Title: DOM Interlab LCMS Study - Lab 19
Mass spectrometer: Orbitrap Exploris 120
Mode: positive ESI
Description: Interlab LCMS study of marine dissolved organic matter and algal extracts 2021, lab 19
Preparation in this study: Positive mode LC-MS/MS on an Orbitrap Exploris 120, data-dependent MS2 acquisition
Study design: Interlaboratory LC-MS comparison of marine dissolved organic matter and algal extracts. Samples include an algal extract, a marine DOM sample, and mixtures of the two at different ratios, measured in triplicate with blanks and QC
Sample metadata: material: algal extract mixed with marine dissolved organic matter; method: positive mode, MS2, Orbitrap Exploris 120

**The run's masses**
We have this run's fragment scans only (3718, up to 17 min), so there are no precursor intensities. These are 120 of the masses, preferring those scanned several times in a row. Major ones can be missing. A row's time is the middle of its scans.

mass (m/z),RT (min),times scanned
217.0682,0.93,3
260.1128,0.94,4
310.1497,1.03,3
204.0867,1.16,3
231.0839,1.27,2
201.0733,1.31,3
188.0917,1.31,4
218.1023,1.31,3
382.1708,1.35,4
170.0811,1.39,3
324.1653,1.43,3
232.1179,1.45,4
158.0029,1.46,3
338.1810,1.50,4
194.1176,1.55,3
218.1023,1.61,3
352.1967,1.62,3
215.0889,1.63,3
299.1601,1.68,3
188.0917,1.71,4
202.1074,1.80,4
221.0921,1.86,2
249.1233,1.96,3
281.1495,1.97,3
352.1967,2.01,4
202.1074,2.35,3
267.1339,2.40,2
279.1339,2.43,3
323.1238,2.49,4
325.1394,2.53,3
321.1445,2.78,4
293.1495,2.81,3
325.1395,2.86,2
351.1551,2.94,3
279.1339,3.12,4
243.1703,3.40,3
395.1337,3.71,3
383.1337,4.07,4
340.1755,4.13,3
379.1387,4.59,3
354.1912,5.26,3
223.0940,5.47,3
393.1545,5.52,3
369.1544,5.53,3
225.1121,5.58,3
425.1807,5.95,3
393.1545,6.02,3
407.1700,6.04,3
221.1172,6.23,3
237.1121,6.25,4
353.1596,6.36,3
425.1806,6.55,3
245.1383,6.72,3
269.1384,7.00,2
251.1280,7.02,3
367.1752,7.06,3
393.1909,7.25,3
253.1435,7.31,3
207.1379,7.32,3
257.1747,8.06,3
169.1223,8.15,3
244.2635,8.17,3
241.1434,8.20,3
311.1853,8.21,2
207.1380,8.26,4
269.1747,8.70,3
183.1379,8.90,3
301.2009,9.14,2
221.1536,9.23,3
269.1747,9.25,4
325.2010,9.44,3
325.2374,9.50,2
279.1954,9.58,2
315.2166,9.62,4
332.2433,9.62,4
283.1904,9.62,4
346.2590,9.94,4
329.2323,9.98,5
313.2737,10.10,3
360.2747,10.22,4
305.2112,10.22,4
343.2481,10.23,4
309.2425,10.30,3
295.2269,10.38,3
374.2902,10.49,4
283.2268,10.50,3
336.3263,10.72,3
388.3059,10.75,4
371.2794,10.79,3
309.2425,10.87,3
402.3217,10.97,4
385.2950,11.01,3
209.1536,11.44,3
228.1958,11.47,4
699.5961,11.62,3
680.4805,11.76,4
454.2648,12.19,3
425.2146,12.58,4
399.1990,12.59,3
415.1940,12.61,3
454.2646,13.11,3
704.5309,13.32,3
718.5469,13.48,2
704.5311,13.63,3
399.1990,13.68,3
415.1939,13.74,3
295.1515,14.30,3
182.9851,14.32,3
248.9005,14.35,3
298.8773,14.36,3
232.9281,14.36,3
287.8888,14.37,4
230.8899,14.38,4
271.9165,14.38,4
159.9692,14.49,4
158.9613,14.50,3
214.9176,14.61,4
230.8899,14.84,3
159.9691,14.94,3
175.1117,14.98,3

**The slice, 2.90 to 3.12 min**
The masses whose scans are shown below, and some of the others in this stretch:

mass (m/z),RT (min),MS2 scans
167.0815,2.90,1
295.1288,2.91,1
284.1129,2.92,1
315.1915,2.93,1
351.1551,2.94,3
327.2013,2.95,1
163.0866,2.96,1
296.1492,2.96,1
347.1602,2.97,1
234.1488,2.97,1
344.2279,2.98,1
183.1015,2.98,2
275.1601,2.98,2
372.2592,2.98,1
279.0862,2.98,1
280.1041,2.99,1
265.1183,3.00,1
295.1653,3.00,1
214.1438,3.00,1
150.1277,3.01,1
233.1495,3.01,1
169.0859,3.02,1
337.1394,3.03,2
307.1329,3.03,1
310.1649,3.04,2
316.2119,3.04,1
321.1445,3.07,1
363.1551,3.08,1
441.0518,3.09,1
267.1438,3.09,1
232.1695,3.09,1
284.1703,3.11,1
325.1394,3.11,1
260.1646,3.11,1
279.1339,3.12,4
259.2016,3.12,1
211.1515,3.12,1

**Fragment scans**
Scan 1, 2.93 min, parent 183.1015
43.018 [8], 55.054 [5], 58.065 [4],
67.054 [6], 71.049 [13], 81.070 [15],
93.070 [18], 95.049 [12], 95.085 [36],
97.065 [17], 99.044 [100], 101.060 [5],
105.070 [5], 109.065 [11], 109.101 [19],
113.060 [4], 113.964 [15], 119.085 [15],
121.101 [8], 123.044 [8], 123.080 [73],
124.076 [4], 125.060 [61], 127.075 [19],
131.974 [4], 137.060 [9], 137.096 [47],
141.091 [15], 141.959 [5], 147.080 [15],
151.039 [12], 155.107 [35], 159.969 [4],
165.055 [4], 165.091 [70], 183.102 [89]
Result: Likely formula C10H14O3 ([M+H]+, ion C10H15O3+). Confidence 0.83.
Fragment ions: 43.018 C2H3O+; 55.054 C4H7+; 67.054 C5H7+; 71.049 C4H7O+; 81.070 C6H9+; 93.070 C7H9+ (loss of C3H6O3); 95.049 C6H7O+ (loss of C4H8O2); 95.085 C7H11+ (loss of C3H4O3); 97.065 C6H9O+ (loss of C4H6O2); 99.044 C5H7O2+ (loss of C5H8O); 101.060 C5H9O2+ (loss of C5H6O); 105.070 C8H9+ (loss of C2H6O3); 109.065 C7H9O+ (loss of C3H6O2); 109.101 C8H13+ (loss of C2H2O3); 113.060 C6H9O2+ (loss of C4H6O); 119.085 C9H11+ (loss of CH2O2 + H2O); 123.044 C7H7O2+ (loss of C3H8O); 125.060 C7H9O2+ (loss of C3H6O); 127.075 C7H11O2+ (loss of C3H4O); 137.060 C8H9O2+ (loss of C2H6O); 137.096 C9H13O+ (loss of CH2O2); 141.091 C8H13O2+ (loss of C2H2O); 147.080 C10H11O+ (loss of 2 H2O); 155.107 C9H15O2+ (loss of CO); 165.091 C10H13O2+ (loss of H2O); 183.102 C10H15O3+ (precursor)

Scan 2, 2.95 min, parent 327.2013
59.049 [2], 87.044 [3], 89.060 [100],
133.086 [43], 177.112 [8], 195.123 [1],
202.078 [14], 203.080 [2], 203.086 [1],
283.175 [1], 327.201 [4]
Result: heptaethylene glycol, OCCOCCOCCOCCOCCOCCOCCO; C14H30O8, [M+H]+. No standard was run. Confidence 0.97. Likely class: Organooxygen compounds.
Fragment ions: 89.060 C4H9O2+; 133.086 C6H13O3+; 177.112 C8H17O4+; 327.201 C14H31O8+ (precursor)
Chance of each structure for C14H30O8 [M+H]+: 97% heptaethylene glycol, OCCOCCOCCOCCOCCOCCOCCO; 3% something else

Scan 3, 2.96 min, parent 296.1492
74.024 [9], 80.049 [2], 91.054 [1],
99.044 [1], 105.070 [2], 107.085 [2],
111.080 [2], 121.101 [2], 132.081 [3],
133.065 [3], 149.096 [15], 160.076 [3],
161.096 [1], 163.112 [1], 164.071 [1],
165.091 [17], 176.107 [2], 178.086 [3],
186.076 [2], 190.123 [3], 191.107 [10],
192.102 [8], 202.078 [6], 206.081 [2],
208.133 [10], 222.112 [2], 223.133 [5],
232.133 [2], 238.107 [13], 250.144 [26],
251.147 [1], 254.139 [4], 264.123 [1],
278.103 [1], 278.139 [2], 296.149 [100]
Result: Likely formula C15H21NO5 ([M+H]+, ion C15H22NO5+). Confidence 0.88.
Fragment ions: 74.024 C2H4NO2+; 80.049 C5H6N+; 91.054 C7H7+; 99.044 C5H7O2+; 105.070 C8H9+; 107.085 C8H11+; 111.080 C7H11O+; 132.081 C9H10N+; 133.065 C9H9O+; 149.096 C10H13O+; 160.076 C10H10NO+; 161.096 C11H13O+; 163.112 C11H15O+; 164.071 C9H10NO2+; 165.091 C10H13O2+; 176.107 C11H14NO+; 178.086 C10H12NO2+; 186.076 C8H12NO4+; 190.123 C12H16NO+; 191.107 C12H15O2+; 192.102 C11H14NO2+; 206.081 C11H12NO3+ (loss of C4H10O2); 208.133 C12H18NO2+ (loss of C3H4O3); 222.112 C12H16NO3+ (loss of C3H6O2); 223.133 C13H19O3+ (loss of C2H3NO2); 232.133 C14H18NO2+ (loss of CH2O2 + H2O); 238.107 C12H16NO4+ (loss of C3H6O); 250.144 C14H20NO3+ (loss of CH2O2); 254.139 C13H20NO4+ (loss of C2H2O); 264.123 C14H18NO4+ (loss of CH4O); 278.139 C15H20NO4+ (loss of H2O); 296.149 C15H22NO5+ (precursor)

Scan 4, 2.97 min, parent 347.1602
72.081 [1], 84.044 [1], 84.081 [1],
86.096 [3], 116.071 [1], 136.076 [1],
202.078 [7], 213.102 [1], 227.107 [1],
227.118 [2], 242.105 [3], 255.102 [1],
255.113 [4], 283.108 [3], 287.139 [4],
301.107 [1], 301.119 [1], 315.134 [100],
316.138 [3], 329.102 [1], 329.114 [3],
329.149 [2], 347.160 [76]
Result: Tentatively COc1cc(-c2nc3c(n2O)C(=O)CC(C)(C)C3)cc(OC)c1OC or a related isomer (C18H22N2O5, [M+H]+). Confidence 0.50.
Fragment ions: 255.113 C15H15N2O2+ (loss of C3H8O3); 287.139 C16H19N2O3+ (loss of C2H4O2); 315.134 C17H19N2O4+ (loss of CH4O); 347.160 C18H23N2O5+ (precursor)

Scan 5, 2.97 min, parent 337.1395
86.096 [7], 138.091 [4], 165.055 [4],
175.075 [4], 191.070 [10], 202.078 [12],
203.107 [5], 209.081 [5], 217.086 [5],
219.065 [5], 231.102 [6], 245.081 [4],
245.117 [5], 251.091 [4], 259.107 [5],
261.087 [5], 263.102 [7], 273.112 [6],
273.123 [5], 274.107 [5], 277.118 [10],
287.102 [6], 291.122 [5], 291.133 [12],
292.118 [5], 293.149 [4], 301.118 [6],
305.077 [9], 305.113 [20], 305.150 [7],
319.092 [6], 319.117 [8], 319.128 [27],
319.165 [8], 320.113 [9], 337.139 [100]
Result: Likely formula C16H20N2O6 ([M+H]+, ion C16H21N2O6+). Confidence 0.71.
Fragment ions: 86.096 C5H12N+; 138.091 C8H12NO+; 165.055 C9H9O3+; 175.075 C11H11O2+; 191.070 C11H11O3+; 203.107 C13H15O2+; 209.081 C11H13O4+; 217.086 C13H13O3+; 219.065 C12H11O4+; 231.102 C14H15O3+; 245.081 C14H13O4+ (loss of C2H8N2O2); 245.117 C15H17O3+ (loss of CH4N2O3); 251.091 C13H15O5+ (loss of C3H6N2O); 259.107 C14H15N2O3+ (loss of C2H6O3); 261.087 C13H13N2O4+ (loss of C3H8O2); 263.102 C13H15N2O4+ (loss of C3H6O2); 273.123 C15H17N2O3+ (loss of CH2O2 + H2O); 274.107 C15H16NO4+ (loss of CH5NO2); 277.118 C14H17N2O4+ (loss of C2H4O2); 287.102 C15H15N2O4+; 291.133 C15H19N2O4+ (loss of CH2O2); 292.118 C15H18NO5+ (loss of CH3NO); 293.149 C15H21N2O4+ (loss of CO2); 301.118 C16H17N2O4+ (loss of 2 H2O); 305.113 C15H17N2O5+ (loss of CH4O); 319.128 C16H19N2O5+ (loss of H2O); 320.113 C16H18NO6+ (loss of NH3); 337.139 C16H21N2O6+ (precursor)
Chance of each structure for C16H20N2O6 [M+H]+: 26% Pyriferine C, COc1ccc(C)c(C(=O)C2(C)N=C(O)CCC(N)C(=O)O2)c1O; 74% something else

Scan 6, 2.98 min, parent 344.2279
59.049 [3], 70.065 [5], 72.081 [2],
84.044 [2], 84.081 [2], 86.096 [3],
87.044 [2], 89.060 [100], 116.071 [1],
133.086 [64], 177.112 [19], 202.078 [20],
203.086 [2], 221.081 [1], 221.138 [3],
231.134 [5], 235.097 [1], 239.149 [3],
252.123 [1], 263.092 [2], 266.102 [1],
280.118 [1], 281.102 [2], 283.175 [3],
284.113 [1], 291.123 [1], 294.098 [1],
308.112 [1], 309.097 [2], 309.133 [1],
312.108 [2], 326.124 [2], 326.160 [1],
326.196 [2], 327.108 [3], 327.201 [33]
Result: Elutes with scan 2, and together they fit one molecule, C14H30O8, as [M+H]+ there and [M+NH4]+ here. heptaethylene glycol, OCCOCCOCCOCCOCCOCCOCCO; C14H30O8, [M+NH4]+. No standard was run. Confidence 0.93. Likely class: Organooxygen compounds.
Fragment ions: 89.060 C4H9O2+; 133.086 C6H13O3+; 177.112 C8H17O4+; 327.201 C14H31O8+ (loss of NH3)
Chance of each structure for C14H30O8 [M+NH4]+: 93% heptaethylene glycol, OCCOCCOCCOCCOCCOCCOCCO; 7% something else

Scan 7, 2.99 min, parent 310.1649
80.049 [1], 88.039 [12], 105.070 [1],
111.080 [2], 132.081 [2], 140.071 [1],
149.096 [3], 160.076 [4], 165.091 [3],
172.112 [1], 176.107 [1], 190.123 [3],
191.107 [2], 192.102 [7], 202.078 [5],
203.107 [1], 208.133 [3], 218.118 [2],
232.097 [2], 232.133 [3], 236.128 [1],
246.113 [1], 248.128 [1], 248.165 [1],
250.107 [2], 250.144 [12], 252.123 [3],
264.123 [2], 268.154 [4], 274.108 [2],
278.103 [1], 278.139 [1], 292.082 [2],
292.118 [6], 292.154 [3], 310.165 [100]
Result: Composition C16H24NO5+; not identified further. Confidence 1.00.
Fragment ions: 80.049 C5H6N+; 88.039 C3H6NO2+; 105.070 C8H9+; 111.080 C7H11O+; 132.081 C9H10N+; 140.071 C7H10NO2+; 149.096 C10H13O+; 160.076 C10H10NO+; 165.091 C10H13O2+; 172.112 C12H14N+; 176.107 C11H14NO+; 190.123 C12H16NO+; 191.107 C12H15O2+; 192.102 C11H14NO2+; 203.107 C13H15O2+; 208.133 C12H18NO2+; 218.118 C13H16NO2+ (loss of C3H8O3); 232.097 C13H14NO3+; 232.133 C14H18NO2+ (loss of C2H6O3); 236.128 C13H18NO3+ (loss of C3H6O2); 246.113 C14H16NO3+; 248.128 C14H18NO3+ (loss of C2H6O2); 248.165 C15H22NO2+ (loss of CH2O3); 250.107 C13H16NO4+ (loss of C3H8O); 250.144 C14H20NO3+ (loss of C2H4O2); 252.123 C13H18NO4+ (loss of C3H6O); 264.123 C14H18NO4+ (loss of C2H6O); 268.154 C14H22NO4+ (loss of C2H2O); 278.139 C15H20NO4+ (loss of CH4O); 292.154 C16H22NO4+ (loss of H2O); 310.165 C16H24NO5+ (precursor)

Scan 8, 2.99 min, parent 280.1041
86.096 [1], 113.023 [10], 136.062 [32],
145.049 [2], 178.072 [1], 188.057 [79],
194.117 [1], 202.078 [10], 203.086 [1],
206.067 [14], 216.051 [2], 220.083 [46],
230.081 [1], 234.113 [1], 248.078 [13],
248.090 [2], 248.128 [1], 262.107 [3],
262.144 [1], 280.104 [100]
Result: Likely formula C11H13N5O4 ([M+H]+, ion C11H14N5O4+). Confidence 0.97. Likely class: Carboxylic acids and derivatives.
Fragment ions: 113.023 C5H5O3+; 136.062 C5H6N5+; 188.057 C8H6N5O+ (loss of C3H8O3); 206.067 C8H8N5O2+ (loss of C3H6O2); 220.083 C9H10N5O2+ (loss of C2H4O2); 248.078 C10H10N5O3+ (loss of CH4O); 280.104 C11H14N5O4+ (precursor)
Chance of each structure for C11H13N5O4 [M+H]+: 17% COC(=O)CC(Nc1ncnc2nc[nH]c12)C(=O)OC (in silico); 83% something else

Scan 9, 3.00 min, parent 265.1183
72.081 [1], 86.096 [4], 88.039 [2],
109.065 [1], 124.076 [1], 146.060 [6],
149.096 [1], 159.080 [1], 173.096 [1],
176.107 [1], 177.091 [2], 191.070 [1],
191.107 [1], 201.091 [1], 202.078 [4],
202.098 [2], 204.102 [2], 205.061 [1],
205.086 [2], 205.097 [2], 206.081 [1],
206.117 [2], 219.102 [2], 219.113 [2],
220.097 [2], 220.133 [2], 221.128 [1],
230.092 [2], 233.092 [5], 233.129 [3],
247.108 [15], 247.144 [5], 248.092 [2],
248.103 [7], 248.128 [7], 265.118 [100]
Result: Composition C13H17N2O4+; not identified further. Confidence 0.99.
Fragment ions: 72.081 C4H10N+; 86.096 C5H12N+; 88.039 C3H6NO2+; 109.065 C7H9O+; 124.076 C7H10NO+; 146.060 C9H8NO+; 149.096 C10H13O+; 159.080 C11H11O+; 173.096 C12H13O+ (loss of CH4N2O3); 176.107 C11H14NO+ (loss of C2H3NO3); 177.091 C11H13O2+ (loss of C2H4N2O2); 191.070 C11H11O3+ (loss of C2H6N2O); 191.107 C12H15O2+ (loss of CH2N2O2); 204.102 C12H14NO2+ (loss of CH3NO2); 205.061 C10H9N2O3+ (loss of C3H8O); 205.086 C12H13O3+ (loss of CH4N2O); 205.097 C11H13N2O2+ (loss of C2H4O2); 206.081 C11H12NO3+ (loss of C2H5NO); 206.117 C12H16NO2+ (loss of CHNO2); 219.113 C12H15N2O2+ (loss of CH2O2); 220.097 C12H14NO3+ (loss of CH3NO); 221.128 C12H17N2O2+ (loss of CO2); 233.092 C12H13N2O3+ (loss of CH4O); 247.108 C13H15N2O3+ (loss of H2O); 248.092 C13H14NO4+ (loss of NH3); 265.118 C13H17N2O4+ (precursor)

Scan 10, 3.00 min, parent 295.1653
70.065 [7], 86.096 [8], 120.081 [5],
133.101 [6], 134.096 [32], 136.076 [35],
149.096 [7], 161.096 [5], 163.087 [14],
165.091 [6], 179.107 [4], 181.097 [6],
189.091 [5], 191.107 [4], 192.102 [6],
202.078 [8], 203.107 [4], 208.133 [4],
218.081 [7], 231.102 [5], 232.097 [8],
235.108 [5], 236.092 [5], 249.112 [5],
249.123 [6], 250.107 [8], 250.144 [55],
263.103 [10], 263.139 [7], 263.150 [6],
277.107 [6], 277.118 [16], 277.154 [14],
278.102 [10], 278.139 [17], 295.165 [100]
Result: Likely formula C15H22N2O4 ([M+H]+, ion C15H23N2O4+). Confidence 0.89. Likely class: Carboxylic acids and derivatives.
Fragment ions: 70.065 C4H8N+; 86.096 C5H12N+; 120.081 C8H10N+; 133.101 C10H13+; 134.096 C9H12N+; 136.076 C8H10NO+; 149.096 C10H13O+; 161.096 C11H13O+; 163.087 C9H11N2O+; 165.091 C10H13O2+; 179.107 C11H15O2+; 181.097 C9H13N2O2+; 189.091 C12H13O2+; 191.107 C12H15O2+; 192.102 C11H14NO2+; 203.107 C13H15O2+ (loss of C2H8N2O2); 208.133 C12H18NO2+ (loss of C3H5NO2); 218.081 C12H12NO3+; 231.102 C14H15O3+; 232.097 C13H14NO3+; 235.108 C12H15N2O3+ (loss of C3H8O); 236.092 C12H14NO4+ (loss of C3H9N); 249.112 C14H17O4+ (loss of CH6N2); 249.123 C13H17N2O3+ (loss of C2H6O); 250.107 C13H16NO4+ (loss of C2H7N); 250.144 C14H20NO3+ (loss of CH3NO); 263.139 C14H19N2O3+ (loss of CH4O); 277.154 C15H21N2O3+ (loss of H2O); 278.139 C15H20NO4+ (loss of NH3); 295.165 C15H23N2O4+ (precursor)

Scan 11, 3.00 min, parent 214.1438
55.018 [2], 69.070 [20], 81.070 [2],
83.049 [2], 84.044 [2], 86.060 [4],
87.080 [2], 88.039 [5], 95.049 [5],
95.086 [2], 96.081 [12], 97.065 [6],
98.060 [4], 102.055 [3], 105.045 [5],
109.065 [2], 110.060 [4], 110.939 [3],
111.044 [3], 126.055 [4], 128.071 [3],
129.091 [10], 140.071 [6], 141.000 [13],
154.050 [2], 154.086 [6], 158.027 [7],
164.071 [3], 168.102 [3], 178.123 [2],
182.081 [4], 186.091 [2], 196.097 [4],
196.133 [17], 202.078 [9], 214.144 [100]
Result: Composition C11H20NO3+; not identified further. Confidence 0.96.
Fragment ions: 55.018 C3H3O+; 69.070 C5H9+; 81.070 C6H9+; 83.049 C5H7O+; 84.044 C4H6NO+; 86.060 C4H8NO+; 87.080 C5H11O+; 88.039 C3H6NO2+; 95.049 C6H7O+; 95.086 C7H11+; 96.081 C6H10N+; 97.065 C6H9O+; 98.060 C5H8NO+; 102.055 C4H8NO2+; 109.065 C7H9O+; 110.060 C6H8NO+; 111.044 C6H7O2+; 126.055 C6H8NO2+ (loss of C5H12O); 128.071 C6H10NO2+ (loss of C5H10O); 129.091 C7H13O2+ (loss of C4H7NO); 140.071 C7H10NO2+ (loss of C4H10O); 154.086 C8H12NO2+ (loss of C3H8O); 168.102 C9H14NO2+ (loss of C2H6O); 178.123 C11H16NO+ (loss of 2 H2O); 196.133 C11H18NO2+ (loss of H2O); 214.144 C11H20NO3+ (precursor)

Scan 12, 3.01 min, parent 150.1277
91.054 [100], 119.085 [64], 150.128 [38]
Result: Composition C10H16N+; not identified further. Confidence 1.00. Likely class: Benzene and substituted derivatives.
Fragment ions: 91.054 C7H7+ (loss of C3H9N); 119.085 C9H11+ (loss of CH5N); 150.128 C10H16N+ (precursor)

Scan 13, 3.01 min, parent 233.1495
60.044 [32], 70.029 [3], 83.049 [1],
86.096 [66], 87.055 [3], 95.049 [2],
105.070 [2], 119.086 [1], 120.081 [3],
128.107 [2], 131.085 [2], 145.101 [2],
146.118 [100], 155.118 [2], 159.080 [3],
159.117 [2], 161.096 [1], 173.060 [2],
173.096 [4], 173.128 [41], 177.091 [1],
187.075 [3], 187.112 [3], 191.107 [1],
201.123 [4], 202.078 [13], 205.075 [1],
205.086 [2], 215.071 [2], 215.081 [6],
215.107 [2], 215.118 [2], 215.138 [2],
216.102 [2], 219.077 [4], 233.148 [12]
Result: Composition C10H21N2O4+; not identified further. Confidence 1.00. Likely class: Carboxylic acids and derivatives.
Fragment ions: 60.044 C2H6NO+; 86.096 C5H12N+; 146.118 C7H16NO2+ (loss of C3H5NO2); 173.128 C8H17N2O2+ (loss of C2H4O2); 233.148 C10H21N2O4+ (precursor)

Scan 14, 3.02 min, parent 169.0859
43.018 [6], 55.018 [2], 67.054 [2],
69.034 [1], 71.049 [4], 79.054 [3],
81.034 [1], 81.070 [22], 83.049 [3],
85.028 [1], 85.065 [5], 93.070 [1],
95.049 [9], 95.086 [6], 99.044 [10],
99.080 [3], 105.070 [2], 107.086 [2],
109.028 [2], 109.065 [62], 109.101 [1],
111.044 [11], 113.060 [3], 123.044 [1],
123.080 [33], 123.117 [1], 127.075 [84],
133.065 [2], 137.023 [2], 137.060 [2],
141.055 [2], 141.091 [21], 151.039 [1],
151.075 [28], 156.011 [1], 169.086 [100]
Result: Likely formula C9H12O3 ([M+H]+, ion C9H13O3+). Confidence 0.83.
Fragment ions: 43.018 C2H3O+; 71.049 C4H7O+ (loss of C5H6O2); 81.070 C6H9+ (loss of C3H4O3); 85.065 C5H9O+ (loss of C4H4O2); 95.049 C6H7O+ (loss of C3H6O2); 95.086 C7H11+ (loss of C2H2O3); 99.044 C5H7O2+ (loss of C4H6O); 109.065 C7H9O+ (loss of C2H4O2); 111.044 C6H7O2+ (loss of C3H6O); 127.075 C7H11O2+ (loss of C2H2O); 141.091 C8H13O2+ (loss of CO); 151.075 C9H11O2+ (loss of H2O); 169.086 C9H13O3+ (precursor)
Chance of each structure for C9H12O3 [M+H]+: 16% 3-methyl-2-(3-oxobutyl)-2H-furan-5-one, CC(=O)CCC1OC(=O)C=C1C; 4% 3,5-dimethyl-5-(2-oxopropyl)furan-2-one, CC(=O)CC1(C)C=C(C)C(=O)O1; 3% 8-oxaspiro[4.5]decane-7,9-dione, O=C1CC2(CCCC2)CC(=O)O1; 77% something else

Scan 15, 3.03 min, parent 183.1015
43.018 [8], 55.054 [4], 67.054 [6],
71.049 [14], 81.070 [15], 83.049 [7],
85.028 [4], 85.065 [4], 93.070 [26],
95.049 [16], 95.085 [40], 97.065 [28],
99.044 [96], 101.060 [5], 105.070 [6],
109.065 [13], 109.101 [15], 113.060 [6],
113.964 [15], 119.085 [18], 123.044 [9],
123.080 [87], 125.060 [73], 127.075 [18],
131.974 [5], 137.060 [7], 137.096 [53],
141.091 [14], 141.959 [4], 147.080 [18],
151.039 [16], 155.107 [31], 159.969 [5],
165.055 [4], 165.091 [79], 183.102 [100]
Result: Composition C10H15O3+; not identified further. Confidence 1.00.
Fragment ions: 43.018 C2H3O+; 55.054 C4H7+; 67.054 C5H7+; 71.049 C4H7O+; 81.070 C6H9+; 83.049 C5H7O+; 85.028 C4H5O2+ (loss of C6H10O); 85.065 C5H9O+ (loss of C5H6O2); 93.070 C7H9+ (loss of C3H6O3); 95.049 C6H7O+ (loss of C4H8O2); 95.085 C7H11+ (loss of C3H4O3); 97.065 C6H9O+ (loss of C4H6O2); 99.044 C5H7O2+ (loss of C5H8O); 101.060 C5H9O2+ (loss of C5H6O); 105.070 C8H9+ (loss of C2H6O3); 109.065 C7H9O+ (loss of C3H6O2); 109.101 C8H13+ (loss of C2H2O3); 113.060 C6H9O2+ (loss of C4H6O); 119.085 C9H11+ (loss of CH2O2 + H2O); 123.044 C7H7O2+ (loss of C3H8O); 125.060 C7H9O2+ (loss of C3H6O); 127.075 C7H11O2+ (loss of C3H4O); 137.060 C8H9O2+ (loss of C2H6O); 137.096 C9H13O+ (loss of CH2O2); 141.091 C8H13O2+ (loss of C2H2O); 147.080 C10H11O+ (loss of 2 H2O); 155.107 C9H15O2+ (loss of CO); 165.091 C10H13O2+ (loss of H2O); 183.102 C10H15O3+ (precursor)

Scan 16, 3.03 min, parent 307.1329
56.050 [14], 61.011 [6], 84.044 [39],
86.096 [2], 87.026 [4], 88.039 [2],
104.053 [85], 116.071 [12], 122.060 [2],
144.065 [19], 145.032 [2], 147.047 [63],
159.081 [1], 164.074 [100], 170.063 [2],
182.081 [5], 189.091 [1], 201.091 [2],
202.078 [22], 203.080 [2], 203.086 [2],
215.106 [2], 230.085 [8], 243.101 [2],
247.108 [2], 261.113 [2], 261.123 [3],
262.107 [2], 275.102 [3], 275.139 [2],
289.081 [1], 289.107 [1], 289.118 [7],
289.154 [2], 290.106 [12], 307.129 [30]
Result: Likely formula C12H22N2O5S ([M+H]+, ion C12H23N2O5S+). Confidence 0.97. Likely class: Carboxylic acids and derivatives.
Fragment ions: 56.050 C3H6N+; 61.011 C2H5S+; 84.044 C4H6NO+; 104.053 C4H10NS+; 116.071 C5H10NO2+; 144.065 C6H10NO3+; 147.047 C6H11O2S+; 164.074 C6H14NO2S+; 182.081 C9H12NO3+; 230.085 C10H16NO3S+ (loss of C2H7NO2); 290.106 C12H20NO5S+ (loss of NH3); 307.129 C12H23N2O5S+ (precursor)
Chance of each structure for C12H22N2O5S [M+H]+: 21% COC(=O)C(N)CCC(=O)NC(CCSC)C(=O)OC (in silico); 79% something else

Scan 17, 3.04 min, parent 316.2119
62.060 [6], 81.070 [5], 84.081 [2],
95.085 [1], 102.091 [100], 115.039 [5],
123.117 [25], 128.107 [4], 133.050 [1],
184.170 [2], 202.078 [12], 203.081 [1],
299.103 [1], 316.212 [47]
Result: Likely formula C16H29NO5 ([M+H]+, ion C16H30NO5+). Confidence 0.90. Likely class: Fatty Acyls.
Fragment ions: 62.060 C2H8NO+; 81.070 C6H9+; 102.091 C5H12NO+; 115.039 C5H7O3+; 123.117 C9H15+; 128.107 C7H14NO+; 316.212 C16H30NO5+ (precursor)
Chance of each structure for C16H29NO5 [M+H]+: 11% COC(=O)CCC(=O)OCCN1C(C)(C)CC(O)CC1(C)C; 3% CC1(C)CC(OC(=O)CCCC(=O)O)CC(C)(C)N1CCO (in silico); 3% COC(=O)CCC(=O)OC1CC(C)(C)N(CCO)C(C)(C)C1 (in silico); 83% something else

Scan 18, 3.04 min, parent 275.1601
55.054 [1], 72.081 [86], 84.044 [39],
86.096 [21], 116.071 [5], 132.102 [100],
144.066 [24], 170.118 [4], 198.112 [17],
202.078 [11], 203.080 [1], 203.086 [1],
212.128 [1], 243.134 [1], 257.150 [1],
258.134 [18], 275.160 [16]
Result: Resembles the [M+H]+ spectrum of gamma-Glutamylleucine (CC(C)CC(N=C(O)CCC(N)C(=O)O)C(=O)O, m/z 261.1445); the precursor differs by +CH2. Formula C12H22N2O5, [M+H]+. Treat the relationship as a lead only.
Fragment ions: 84.044 C4H6NO+; 86.096 C5H12N+; 116.071 C5H10NO2+; 132.102 C6H14NO2+; 144.066 C6H10NO3+; 170.118 C9H16NO2+; 198.112 C10H16NO3+ (loss of C2H7NO2); 212.128 C11H18NO3+ (loss of CH5NO2); 243.134 C11H19N2O4+ (loss of CH4O); 257.150 C12H21N2O4+ (loss of H2O); 258.134 C12H20NO5+ (loss of NH3); 275.160 C12H23N2O5+ (precursor)

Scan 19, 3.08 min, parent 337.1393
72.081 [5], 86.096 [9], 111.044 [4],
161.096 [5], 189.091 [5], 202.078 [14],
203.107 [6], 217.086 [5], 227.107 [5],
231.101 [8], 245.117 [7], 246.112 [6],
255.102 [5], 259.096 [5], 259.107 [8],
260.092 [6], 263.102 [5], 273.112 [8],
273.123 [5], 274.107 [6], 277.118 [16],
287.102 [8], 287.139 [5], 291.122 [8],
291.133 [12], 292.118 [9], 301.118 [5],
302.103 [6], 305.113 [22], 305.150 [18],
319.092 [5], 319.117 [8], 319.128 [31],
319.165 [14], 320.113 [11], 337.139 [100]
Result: Composition C16H21N2O6+; not identified further. Confidence 0.99.
Fragment ions: 72.081 C4H10N+; 86.096 C5H12N+; 111.044 C6H7O2+; 161.096 C11H13O+; 189.091 C12H13O2+; 203.107 C13H15O2+; 217.086 C13H13O3+; 227.107 C15H15O2+; 231.101 C14H15O3+; 245.117 C15H17O3+ (loss of CH4N2O3); 246.112 C14H16NO3+ (loss of C2H5NO3); 259.096 C15H15O4+ (loss of CH6N2O2); 259.107 C14H15N2O3+ (loss of C2H6O3); 260.092 C14H14NO4+ (loss of C2H7NO2); 263.102 C13H15N2O4+ (loss of C3H6O2); 273.123 C15H17N2O3+ (loss of CH2O2 + H2O); 274.107 C15H16NO4+ (loss of CH5NO2); 277.118 C14H17N2O4+ (loss of C2H4O2); 287.102 C15H15N2O4+; 291.133 C15H19N2O4+ (loss of CH2O2); 292.118 C15H18NO5+ (loss of CH3NO); 301.118 C16H17N2O4+ (loss of 2 H2O); 302.103 C16H16NO5+ (loss of H2O + NH3); 305.113 C15H17N2O5+ (loss of CH4O); 319.128 C16H19N2O5+ (loss of H2O); 320.113 C16H18NO6+ (loss of NH3); 337.139 C16H21N2O6+ (precursor)

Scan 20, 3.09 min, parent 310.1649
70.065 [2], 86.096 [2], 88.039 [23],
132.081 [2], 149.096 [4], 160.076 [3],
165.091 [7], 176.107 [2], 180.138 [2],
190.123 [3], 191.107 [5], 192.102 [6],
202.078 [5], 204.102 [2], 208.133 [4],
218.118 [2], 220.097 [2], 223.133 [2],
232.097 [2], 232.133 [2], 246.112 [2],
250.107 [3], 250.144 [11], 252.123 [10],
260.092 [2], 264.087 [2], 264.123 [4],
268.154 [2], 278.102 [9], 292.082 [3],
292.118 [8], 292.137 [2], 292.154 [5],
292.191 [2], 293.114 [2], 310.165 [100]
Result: Composition C16H24NO5+; not identified further. Confidence 1.00.
Fragment ions: 70.065 C4H8N+; 86.096 C5H12N+; 88.039 C3H6NO2+; 132.081 C9H10N+; 149.096 C10H13O+; 160.076 C10H10NO+; 165.091 C10H13O2+; 176.107 C11H14NO+; 180.138 C11H18NO+; 190.123 C12H16NO+; 191.107 C12H15O2+; 192.102 C11H14NO2+; 204.102 C12H14NO2+; 208.133 C12H18NO2+; 218.118 C13H16NO2+ (loss of C3H8O3); 220.097 C12H14NO3+ (loss of C4H10O2); 223.133 C13H19O3+ (loss of C3H5NO2); 232.097 C13H14NO3+; 232.133 C14H18NO2+ (loss of C2H6O3); 246.112 C14H16NO3+; 250.107 C13H16NO4+ (loss of C3H8O); 250.144 C14H20NO3+ (loss of C2H4O2); 252.123 C13H18NO4+ (loss of C3H6O); 264.123 C14H18NO4+ (loss of C2H6O); 268.154 C14H22NO4+ (loss of C2H2O); 292.154 C16H22NO4+ (loss of H2O); 310.165 C16H24NO5+ (precursor)

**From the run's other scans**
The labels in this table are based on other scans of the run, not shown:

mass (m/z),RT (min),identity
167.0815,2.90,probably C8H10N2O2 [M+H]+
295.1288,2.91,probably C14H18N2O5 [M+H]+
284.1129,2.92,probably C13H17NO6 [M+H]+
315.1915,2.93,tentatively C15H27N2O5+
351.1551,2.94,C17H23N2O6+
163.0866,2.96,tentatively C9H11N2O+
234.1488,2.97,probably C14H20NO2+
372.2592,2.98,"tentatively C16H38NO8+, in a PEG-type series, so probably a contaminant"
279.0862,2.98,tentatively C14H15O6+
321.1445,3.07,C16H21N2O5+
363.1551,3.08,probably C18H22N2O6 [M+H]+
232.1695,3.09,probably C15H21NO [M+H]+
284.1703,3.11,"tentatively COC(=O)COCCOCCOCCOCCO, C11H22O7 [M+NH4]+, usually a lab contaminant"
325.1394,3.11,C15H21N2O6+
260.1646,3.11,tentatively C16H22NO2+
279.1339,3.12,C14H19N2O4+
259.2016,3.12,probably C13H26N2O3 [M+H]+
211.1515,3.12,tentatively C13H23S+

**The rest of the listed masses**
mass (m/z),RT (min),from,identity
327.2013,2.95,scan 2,"heptaethylene glycol, C14H30O8 [M+H]+, usually a lab contaminant"
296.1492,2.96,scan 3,probably C15H21NO5 [M+H]+
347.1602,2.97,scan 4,"tentatively COc1cc(-c2nc3c(n2O)C(=O)CC(C)(C)C3)cc(OC)c1OC or an isomer, C18H22N2O5 [M+H]+"
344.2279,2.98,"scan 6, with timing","probably [M+NH4]+ of the molecule that gives 327.2013 (heptaethylene glycol), usually a lab contaminant"
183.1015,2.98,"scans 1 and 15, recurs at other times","probably C10H14O3 [M+H]+ (perhaps background, or a peak's tail)"
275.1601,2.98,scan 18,probably C12H22N2O5 [M+H]+
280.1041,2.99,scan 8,probably C11H13N5O4 [M+H]+
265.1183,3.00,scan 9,C13H17N2O4+
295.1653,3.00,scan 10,probably C15H22N2O4 [M+H]+
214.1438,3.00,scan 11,C11H20NO3+
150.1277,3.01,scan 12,C10H16N+
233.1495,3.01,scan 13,C10H21N2O4+
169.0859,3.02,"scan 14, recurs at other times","probably C9H12O3 [M+H]+ (perhaps background, or a peak's tail)"
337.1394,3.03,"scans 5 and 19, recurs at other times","probably C16H20N2O6 [M+H]+ (perhaps background, or a peak's tail)"
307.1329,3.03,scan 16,probably C12H22N2O5S [M+H]+
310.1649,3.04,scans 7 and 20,C16H24NO5+
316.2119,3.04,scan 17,probably C16H29NO5 [M+H]+
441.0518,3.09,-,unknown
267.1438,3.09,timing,"probably [M+H]+ of the molecule that gives 284.1703 (tentatively COC(=O)COCCOCCOCCOCCO), usually a lab contaminant"

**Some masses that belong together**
- At 2.95 min, 2 masses probably come from one molecule, heptaethylene glycol (C14H30O8), usually a lab contaminant: 327.2013 [M+H]+ and 344.2279 [M+NH4]+.
- At 3.11 min, 2 masses probably come from one molecule, tentatively COC(=O)COCCOCCOCCOCCO (C11H22O7), usually a lab contaminant: 284.1703 [M+NH4]+ and 267.1438 [M+H]+.